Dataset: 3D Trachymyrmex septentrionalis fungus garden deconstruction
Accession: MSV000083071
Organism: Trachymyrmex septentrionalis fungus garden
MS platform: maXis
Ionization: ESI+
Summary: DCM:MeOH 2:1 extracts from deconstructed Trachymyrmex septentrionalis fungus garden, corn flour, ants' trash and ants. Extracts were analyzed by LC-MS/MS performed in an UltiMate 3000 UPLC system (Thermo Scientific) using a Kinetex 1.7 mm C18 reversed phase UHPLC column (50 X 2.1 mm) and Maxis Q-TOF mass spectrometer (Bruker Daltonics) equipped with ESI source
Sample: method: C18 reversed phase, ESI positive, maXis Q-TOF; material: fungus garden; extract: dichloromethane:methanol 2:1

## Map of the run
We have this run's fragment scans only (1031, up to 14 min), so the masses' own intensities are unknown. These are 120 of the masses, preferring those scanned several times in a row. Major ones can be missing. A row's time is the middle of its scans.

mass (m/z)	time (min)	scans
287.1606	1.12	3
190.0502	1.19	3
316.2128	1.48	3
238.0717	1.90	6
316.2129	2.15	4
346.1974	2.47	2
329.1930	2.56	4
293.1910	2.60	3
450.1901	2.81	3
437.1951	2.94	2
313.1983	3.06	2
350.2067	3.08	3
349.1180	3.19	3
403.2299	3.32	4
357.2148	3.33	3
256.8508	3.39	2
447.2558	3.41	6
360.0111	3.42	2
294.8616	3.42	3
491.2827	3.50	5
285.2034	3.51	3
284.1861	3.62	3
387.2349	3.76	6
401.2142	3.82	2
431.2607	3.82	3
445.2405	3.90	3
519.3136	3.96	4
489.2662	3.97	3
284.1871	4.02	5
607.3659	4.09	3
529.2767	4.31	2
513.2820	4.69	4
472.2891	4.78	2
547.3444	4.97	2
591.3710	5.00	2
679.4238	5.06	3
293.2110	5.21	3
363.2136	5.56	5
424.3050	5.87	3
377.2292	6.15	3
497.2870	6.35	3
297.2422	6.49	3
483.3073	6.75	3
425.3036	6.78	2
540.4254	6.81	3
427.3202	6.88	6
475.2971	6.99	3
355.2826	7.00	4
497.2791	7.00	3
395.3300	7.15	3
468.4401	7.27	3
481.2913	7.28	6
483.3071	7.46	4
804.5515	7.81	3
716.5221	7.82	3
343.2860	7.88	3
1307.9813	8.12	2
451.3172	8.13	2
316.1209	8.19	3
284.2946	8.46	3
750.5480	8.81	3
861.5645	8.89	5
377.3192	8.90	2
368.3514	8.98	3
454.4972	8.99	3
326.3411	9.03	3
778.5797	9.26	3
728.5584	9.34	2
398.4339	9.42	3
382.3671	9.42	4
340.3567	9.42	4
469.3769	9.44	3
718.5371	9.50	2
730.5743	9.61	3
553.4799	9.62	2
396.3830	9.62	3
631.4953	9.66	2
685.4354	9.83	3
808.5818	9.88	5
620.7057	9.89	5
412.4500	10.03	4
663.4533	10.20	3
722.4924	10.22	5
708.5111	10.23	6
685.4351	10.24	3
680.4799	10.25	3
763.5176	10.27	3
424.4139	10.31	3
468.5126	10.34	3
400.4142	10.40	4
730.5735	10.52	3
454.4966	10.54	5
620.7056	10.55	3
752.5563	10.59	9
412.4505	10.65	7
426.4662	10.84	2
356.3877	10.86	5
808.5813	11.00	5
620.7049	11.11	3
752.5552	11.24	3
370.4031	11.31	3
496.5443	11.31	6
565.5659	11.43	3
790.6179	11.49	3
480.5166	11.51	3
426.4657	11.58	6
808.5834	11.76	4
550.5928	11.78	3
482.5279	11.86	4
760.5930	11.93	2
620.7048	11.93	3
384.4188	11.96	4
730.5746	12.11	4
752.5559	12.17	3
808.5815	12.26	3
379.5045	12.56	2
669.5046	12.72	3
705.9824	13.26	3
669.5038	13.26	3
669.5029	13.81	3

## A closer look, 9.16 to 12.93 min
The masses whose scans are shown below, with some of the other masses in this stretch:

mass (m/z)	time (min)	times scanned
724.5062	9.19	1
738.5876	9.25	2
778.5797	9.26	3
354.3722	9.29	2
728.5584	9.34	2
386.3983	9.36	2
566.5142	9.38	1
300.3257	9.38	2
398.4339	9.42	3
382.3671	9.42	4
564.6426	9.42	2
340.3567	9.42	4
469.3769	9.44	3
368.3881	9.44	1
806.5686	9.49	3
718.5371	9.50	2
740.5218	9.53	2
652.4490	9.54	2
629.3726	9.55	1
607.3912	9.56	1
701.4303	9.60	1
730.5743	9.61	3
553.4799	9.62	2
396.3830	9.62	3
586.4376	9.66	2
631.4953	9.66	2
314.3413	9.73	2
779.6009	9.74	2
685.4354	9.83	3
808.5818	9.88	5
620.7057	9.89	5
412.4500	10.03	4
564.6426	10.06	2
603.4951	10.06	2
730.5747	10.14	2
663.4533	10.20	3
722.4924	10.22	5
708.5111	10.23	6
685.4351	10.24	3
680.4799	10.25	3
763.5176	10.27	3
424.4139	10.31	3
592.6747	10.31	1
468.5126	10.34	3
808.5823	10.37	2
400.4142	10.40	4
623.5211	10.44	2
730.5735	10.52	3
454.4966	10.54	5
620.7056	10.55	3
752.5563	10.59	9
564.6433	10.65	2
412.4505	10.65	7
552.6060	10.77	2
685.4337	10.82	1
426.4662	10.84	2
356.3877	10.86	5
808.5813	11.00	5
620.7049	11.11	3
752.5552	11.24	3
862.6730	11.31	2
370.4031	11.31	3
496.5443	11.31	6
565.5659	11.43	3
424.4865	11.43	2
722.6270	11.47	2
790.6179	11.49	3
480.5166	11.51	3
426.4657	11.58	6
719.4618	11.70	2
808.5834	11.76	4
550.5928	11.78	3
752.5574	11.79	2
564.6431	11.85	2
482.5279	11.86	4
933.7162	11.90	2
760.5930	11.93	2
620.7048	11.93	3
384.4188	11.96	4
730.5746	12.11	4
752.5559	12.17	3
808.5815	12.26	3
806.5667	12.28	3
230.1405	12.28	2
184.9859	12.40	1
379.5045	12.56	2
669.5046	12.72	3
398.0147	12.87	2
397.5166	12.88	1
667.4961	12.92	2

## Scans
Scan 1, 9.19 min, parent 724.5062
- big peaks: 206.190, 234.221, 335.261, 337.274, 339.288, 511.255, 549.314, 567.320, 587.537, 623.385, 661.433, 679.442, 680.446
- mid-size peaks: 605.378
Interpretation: No confident match or formula.

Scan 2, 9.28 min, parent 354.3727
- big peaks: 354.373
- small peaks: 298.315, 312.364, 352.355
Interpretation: Composition C23H48NO+; not identified further. This scan alone may not settle the call.

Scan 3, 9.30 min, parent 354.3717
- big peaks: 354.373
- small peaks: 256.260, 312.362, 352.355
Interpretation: Tentative composition C23H48NO+. This scan alone may not settle the call.
Structure candidates, most likely first: N-undecyldodecanamide, CCCCCCCCCCCNC(=O)CCCCCCCCCCC as [M+H]+ 8%; didecyl-methyl-(2-oxoethyl)azanium, CCCCCCCCCC[N+](C)(CC=O)CCCCCCCCCC as [M]+ 3%; other 89%
Peak formulas, by exact mass: 354.373: precursor; 312.362: C21H46N+ loss of C2H2O

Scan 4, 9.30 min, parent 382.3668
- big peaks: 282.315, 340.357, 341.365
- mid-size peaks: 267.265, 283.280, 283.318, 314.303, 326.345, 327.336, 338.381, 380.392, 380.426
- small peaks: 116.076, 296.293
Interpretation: C24H48NO2+; most likely C24H47NO2 as [M+H]+. No structure assigned.
Peak formulas, by exact mass: 340.357: C22H46NO+ loss of C2H2O; 338.381: C23H48N+ loss of CO2; 282.315: C19H40N+

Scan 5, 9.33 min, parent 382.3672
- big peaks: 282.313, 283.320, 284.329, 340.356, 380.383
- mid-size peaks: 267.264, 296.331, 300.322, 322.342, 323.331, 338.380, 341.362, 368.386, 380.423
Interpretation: Composition C24H48NO2+; not identified further. This scan alone may not settle the call.

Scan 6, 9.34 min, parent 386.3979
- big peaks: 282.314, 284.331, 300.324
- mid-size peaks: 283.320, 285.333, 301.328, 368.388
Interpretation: Tentative composition C24H52NO2+. This ion alone may not settle the call.

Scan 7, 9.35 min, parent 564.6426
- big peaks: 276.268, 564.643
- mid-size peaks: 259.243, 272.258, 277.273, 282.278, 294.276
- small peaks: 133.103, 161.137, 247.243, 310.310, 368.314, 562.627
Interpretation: Composition C39H82N+; not identified further.

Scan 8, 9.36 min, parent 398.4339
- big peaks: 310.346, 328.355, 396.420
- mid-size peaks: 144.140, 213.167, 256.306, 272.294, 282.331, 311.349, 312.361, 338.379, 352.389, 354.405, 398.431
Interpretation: Composition C26H56NO+; not identified further. This scan alone may not settle the call.

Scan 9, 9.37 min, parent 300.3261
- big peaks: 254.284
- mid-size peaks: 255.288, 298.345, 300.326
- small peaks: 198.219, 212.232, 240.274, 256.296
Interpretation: Candidate ion formulas, none certain: C19H42NO+, score 0.30. Precursor loses C2H6O to 254.284.

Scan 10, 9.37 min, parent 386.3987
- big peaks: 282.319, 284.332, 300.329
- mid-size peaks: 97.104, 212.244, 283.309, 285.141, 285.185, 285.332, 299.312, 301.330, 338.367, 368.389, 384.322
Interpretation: Tentative composition C24H52NO2+. This ion alone may not settle the call.

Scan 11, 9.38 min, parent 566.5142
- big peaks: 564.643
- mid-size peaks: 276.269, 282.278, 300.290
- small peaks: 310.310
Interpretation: Tentative composition C35H68NO4+. Much of the strong signal is not assigned to this ion.

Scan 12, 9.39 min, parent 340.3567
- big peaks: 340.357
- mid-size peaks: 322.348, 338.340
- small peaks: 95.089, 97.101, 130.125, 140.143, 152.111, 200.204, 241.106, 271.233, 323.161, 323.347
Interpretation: Tentative composition C22H46NO+. This scan alone may not settle the call.

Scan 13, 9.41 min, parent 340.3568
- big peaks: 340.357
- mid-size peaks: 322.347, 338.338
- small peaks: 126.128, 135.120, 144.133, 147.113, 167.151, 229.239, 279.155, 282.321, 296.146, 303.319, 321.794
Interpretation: Tentative composition C22H46NO+.

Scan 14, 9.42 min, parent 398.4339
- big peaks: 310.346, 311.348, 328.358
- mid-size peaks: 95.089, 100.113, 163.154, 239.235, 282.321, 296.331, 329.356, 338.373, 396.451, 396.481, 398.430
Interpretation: Tentative composition C26H56NO+. This scan alone may not settle the call.
Peak formulas, by exact mass: 328.358: C21H46NO+ loss of C5H10; 310.346: C21H44N+ loss of C5H12O; 296.331: C20H42N+; 100.113: C6H14N+

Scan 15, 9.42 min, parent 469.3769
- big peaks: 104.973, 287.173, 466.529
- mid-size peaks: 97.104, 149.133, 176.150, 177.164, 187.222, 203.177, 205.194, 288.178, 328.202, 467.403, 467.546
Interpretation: Tentative composition C26H55NaO3P+.

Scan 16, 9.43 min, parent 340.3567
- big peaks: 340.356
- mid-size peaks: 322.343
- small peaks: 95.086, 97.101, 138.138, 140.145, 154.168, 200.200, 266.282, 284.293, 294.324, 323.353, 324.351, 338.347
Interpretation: Composition C22H46NO+; not identified further. This scan alone may not settle the call.

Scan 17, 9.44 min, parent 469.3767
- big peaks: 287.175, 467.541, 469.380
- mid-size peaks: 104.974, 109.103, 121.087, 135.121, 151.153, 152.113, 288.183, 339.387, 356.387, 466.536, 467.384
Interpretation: Likely ditridecyl hydrogen phosphite, CCCCCCCCCCCCCOP(O)OCCCCCCCCCCCCC or a close isomer (C26H55O3P, [M+Na]+).
Peak formulas, by exact mass: 469.380: precursor; 287.175: C13H29NaO3P+

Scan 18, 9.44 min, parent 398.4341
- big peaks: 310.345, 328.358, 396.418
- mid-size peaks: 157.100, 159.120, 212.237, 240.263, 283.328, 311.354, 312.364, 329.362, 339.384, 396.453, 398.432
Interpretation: Tentative composition C26H56NO+. This scan alone may not settle the call.

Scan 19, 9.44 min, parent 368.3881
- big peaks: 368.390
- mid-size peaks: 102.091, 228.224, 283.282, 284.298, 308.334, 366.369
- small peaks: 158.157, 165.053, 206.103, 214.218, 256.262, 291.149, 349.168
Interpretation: Tentative composition C24H50NO+.

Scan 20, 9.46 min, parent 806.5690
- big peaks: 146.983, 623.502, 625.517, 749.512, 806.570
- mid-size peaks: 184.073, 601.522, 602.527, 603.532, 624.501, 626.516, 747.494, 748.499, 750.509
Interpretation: Tentative composition C46H81NO8P+.
Peak formulas, by exact mass: 806.570: precursor; 750.509: C42H73NO8P+ loss of C4H8; 749.512: C43H74O8P+ loss of C3H7N; 747.494: C43H72O8P+ loss of C3H9N; 601.522: C39H69O4+; 184.073: C5H15NO4P+

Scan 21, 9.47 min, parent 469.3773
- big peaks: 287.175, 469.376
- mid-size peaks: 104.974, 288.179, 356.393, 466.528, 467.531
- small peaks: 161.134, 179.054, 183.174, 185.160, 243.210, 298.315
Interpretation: Tentative composition C26H55NaO3P+.
Structure candidates for C26H55O3P [M+Na]+, most likely first: ditridecyl hydrogen phosphite, CCCCCCCCCCCCCOP(O)OCCCCCCCCCCCCC 44%; other 56%
Peak formulas, by exact mass: 469.376: precursor; 287.175: C13H29NaO3P+

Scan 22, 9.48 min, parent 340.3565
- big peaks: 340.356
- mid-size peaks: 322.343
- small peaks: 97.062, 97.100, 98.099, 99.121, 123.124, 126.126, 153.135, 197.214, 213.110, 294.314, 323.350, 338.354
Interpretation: Composition C22H46NO+; not identified further.

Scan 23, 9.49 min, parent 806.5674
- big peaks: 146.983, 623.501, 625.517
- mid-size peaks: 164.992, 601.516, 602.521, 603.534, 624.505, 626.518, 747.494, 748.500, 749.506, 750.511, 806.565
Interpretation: Tentative composition C44H82NNaO8P+.
Peak formulas, by exact mass: 806.565: precursor; 747.494: C41H73NaO8P+ loss of C3H9N; 164.992: C2H7NaO5P+; 146.983: C2H5NaO4P+

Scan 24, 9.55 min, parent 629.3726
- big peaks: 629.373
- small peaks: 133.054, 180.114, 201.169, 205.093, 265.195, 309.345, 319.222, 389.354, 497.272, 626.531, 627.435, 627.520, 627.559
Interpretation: Tentative composition C38H55NaO4P+. This ion alone may not settle the call.

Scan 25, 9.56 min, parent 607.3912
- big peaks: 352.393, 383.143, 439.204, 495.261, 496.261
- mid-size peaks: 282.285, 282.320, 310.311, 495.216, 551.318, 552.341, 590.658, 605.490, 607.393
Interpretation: Tentative composition C38H56O4P+. This scan alone may not settle the call.

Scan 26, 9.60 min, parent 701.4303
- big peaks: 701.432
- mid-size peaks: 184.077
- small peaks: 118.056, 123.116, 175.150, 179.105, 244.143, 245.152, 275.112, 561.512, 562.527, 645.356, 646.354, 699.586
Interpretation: Tentative composition C42H63NaO5P+. This ion alone may not settle the call.

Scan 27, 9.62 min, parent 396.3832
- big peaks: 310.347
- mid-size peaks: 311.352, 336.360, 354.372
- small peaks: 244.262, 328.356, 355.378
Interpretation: Tentative composition C25H50NO2+. This scan alone may not settle the call.
Peak formulas, by exact mass: 328.356: C21H46NO+ loss of C4H4O; 310.347: C21H44N+ loss of C4H6O2

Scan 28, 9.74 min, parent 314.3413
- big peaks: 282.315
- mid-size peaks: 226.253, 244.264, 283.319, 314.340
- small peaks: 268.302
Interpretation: C20H44NO+; most likely C20H43NO as [M+H]+. No structure assigned.
Peak formulas, by exact mass: 314.340: precursor; 282.315: C19H40N+ loss of CH4O; 268.302: C18H38N+ loss of C2H6O; 244.264: C15H34NO+ loss of C5H10; 226.253: C15H32N+ loss of C5H12O

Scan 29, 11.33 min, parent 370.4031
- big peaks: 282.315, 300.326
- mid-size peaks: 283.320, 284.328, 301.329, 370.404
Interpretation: Composition C24H52NO+; not identified further.
Peak formulas, by exact mass: 370.404: precursor; 300.326: C19H42NO+ loss of C5H10; 282.315: C19H40N+ loss of C5H12O

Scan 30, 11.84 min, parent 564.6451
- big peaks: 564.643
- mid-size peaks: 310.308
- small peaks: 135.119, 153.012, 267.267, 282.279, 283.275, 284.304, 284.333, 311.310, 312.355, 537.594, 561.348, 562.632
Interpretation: Composition C39H82N+; not identified further. This scan alone may not settle the call.

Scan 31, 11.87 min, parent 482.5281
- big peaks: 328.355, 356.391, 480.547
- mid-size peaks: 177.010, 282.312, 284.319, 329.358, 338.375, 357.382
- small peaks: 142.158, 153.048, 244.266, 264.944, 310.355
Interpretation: Composition C32H68NO+; not identified further. This scan alone may not settle the call.

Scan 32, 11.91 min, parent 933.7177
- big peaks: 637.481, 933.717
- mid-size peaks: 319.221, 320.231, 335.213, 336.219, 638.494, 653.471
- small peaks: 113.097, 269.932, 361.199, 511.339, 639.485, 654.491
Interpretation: Tentative composition C57H98NaO8+. This scan alone may not settle the call.

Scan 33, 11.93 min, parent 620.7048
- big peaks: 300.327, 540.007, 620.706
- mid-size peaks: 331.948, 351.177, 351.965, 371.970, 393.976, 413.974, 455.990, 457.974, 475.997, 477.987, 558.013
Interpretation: Likely inorganic or metal-containing ion.

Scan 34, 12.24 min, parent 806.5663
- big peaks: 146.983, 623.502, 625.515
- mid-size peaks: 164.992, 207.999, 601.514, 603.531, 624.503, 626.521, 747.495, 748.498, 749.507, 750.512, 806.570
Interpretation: Tentative composition C44H82NNaO8P+. Class: Glycerophospholipids.
Peak formulas, by exact mass: 806.570: precursor; 749.507: C41H75NaO8P+ loss of C3H7N; 747.495: C41H73NaO8P+ loss of C3H9N; 207.999: C3H8NNaO6P+; 164.992: C2H7NaO5P+; 146.983: C2H5NaO4P+

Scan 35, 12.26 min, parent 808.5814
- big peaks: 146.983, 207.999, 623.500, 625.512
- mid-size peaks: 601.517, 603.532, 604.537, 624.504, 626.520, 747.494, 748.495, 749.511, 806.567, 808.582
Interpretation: Tentative composition C44H84NNaO8P+.
Peak formulas, by exact mass: 808.582: precursor; 749.511: C41H75NaO8P+ loss of C3H9N; 207.999: C3H8NNaO6P+; 146.983: C2H5NaO4P+

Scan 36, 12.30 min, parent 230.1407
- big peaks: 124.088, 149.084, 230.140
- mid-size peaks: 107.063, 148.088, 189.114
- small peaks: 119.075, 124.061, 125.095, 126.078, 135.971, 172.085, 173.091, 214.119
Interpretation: Tentative composition C12H16N5+. The call may need more than this one scan.
Peak formulas, by exact mass: 230.140: precursor; 189.114: C10H13N4+ loss of C2H3N; 148.088: C8H10N3+ loss of C4H6N2; 124.088: C6H10N3+

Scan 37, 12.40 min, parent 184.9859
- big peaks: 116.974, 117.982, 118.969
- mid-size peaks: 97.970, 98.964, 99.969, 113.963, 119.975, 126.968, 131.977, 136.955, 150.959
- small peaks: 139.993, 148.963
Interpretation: Likely inorganic or metal-containing ion.

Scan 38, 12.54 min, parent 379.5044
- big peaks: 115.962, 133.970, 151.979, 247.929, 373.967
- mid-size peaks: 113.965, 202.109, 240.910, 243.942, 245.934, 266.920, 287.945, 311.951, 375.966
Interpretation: Likely inorganic or metal-containing ion. This scan alone may not settle the call.

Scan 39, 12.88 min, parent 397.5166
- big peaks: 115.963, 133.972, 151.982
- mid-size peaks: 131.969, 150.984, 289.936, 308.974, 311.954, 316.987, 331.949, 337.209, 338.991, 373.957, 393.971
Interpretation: Likely inorganic or metal-containing ion.

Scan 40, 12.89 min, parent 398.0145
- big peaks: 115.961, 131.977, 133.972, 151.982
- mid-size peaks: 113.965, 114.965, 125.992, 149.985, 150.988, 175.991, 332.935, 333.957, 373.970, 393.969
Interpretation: Likely inorganic or metal-containing ion.

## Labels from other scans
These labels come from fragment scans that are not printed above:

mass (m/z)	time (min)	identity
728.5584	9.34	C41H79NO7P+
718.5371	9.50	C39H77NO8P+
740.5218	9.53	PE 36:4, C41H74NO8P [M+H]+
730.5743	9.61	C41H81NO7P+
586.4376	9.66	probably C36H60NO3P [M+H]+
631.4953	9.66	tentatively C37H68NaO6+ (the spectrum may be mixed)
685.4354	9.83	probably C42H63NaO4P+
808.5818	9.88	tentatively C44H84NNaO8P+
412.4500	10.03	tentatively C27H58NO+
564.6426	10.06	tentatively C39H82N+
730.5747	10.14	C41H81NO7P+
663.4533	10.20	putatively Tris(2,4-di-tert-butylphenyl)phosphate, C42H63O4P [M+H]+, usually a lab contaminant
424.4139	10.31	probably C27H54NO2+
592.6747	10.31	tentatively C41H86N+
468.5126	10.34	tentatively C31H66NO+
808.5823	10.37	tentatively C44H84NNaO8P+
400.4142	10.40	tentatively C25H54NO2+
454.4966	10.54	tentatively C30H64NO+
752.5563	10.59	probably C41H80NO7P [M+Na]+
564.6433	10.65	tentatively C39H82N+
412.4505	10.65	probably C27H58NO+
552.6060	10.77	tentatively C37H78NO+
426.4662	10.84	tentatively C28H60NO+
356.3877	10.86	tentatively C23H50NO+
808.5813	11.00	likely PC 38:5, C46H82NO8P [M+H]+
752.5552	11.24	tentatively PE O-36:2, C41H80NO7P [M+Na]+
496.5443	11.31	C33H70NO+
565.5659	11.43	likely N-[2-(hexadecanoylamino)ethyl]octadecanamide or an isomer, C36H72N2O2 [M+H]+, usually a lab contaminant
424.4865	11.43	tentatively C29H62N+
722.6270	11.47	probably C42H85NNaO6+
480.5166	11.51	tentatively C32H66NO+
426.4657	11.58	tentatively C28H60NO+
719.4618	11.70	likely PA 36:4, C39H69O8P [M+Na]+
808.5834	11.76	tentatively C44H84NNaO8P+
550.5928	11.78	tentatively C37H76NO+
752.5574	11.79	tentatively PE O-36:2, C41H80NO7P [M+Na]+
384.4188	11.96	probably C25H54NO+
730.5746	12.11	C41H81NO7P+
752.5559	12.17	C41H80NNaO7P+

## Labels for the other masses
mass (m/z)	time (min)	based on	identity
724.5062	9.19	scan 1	unassigned
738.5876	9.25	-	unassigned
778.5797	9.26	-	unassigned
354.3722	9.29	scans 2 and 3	probably C23H48NO+
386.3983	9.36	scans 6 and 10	tentatively C24H52NO2+
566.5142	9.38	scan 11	tentatively C35H68NO4+ (the spectrum may be mixed)
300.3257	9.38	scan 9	unassigned
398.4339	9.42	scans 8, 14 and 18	probably C26H56NO+
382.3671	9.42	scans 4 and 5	probably C24H47NO2 [M+H]+
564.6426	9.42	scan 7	probably C39H82N+
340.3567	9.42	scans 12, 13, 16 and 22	tentatively C22H46NO+
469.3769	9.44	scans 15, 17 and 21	likely ditridecyl hydrogen phosphite or an isomer, C26H55O3P [M+Na]+, usually a lab contaminant
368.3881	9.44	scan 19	tentatively C24H50NO+
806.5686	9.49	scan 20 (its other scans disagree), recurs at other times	tentatively C46H81NO8P+ (perhaps background, or a peak's tail)
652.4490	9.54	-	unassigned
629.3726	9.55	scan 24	tentatively C38H55NaO4P+
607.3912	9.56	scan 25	tentatively C38H56O4P+
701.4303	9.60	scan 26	tentatively C42H63NaO5P+
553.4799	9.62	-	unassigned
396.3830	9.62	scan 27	tentatively C25H50NO2+
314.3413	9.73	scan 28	probably C20H43NO [M+H]+
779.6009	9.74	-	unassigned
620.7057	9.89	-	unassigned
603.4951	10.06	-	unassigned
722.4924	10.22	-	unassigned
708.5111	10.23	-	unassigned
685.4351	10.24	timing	probably [M+Na]+ of the molecule that gives 663.4533 (putatively Tris(2,4-di-tert-butylphenyl)phosphate), usually a lab contaminant
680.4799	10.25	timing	probably [M+NH4]+ of the molecule that gives 663.4533 (putatively Tris(2,4-di-tert-butylphenyl)phosphate), usually a lab contaminant
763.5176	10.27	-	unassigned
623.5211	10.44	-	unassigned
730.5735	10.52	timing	probably [M+H]+ of the molecule that gives 752.5563 (C41H80NO7P)
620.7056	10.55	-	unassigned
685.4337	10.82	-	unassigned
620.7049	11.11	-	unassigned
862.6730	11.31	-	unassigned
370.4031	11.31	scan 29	C24H52NO+
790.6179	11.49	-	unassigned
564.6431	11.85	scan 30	probably C39H82N+
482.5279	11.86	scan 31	probably C32H68NO+
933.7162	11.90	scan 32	tentatively C57H98NaO8+
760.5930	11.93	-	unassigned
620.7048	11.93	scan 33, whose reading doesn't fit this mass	unassigned
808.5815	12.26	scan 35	tentatively C44H84NNaO8P+
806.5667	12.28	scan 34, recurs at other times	tentatively C44H82NNaO8P+ (perhaps background, or a peak's tail)
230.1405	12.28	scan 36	tentatively C12H16N5+
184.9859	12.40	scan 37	probably an inorganic or metal-containing ion
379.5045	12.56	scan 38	probably an inorganic or metal-containing ion
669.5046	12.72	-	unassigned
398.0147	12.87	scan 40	probably an inorganic or metal-containing ion
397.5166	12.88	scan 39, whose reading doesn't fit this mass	unassigned
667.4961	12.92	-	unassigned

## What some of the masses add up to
- At 10.20 min, 3 masses probably come from one molecule, putatively Tris(2,4-di-tert-butylphenyl)phosphate (C42H63O4P), usually a lab contaminant: 663.4533 [M+H]+, 685.4351 [M+Na]+ and 680.4799 [M+NH4]+.
- At 10.59 min, 2 masses probably come from one molecule, C41H80NO7P: 752.5563 [M+Na]+ and 730.5735 [M+H]+.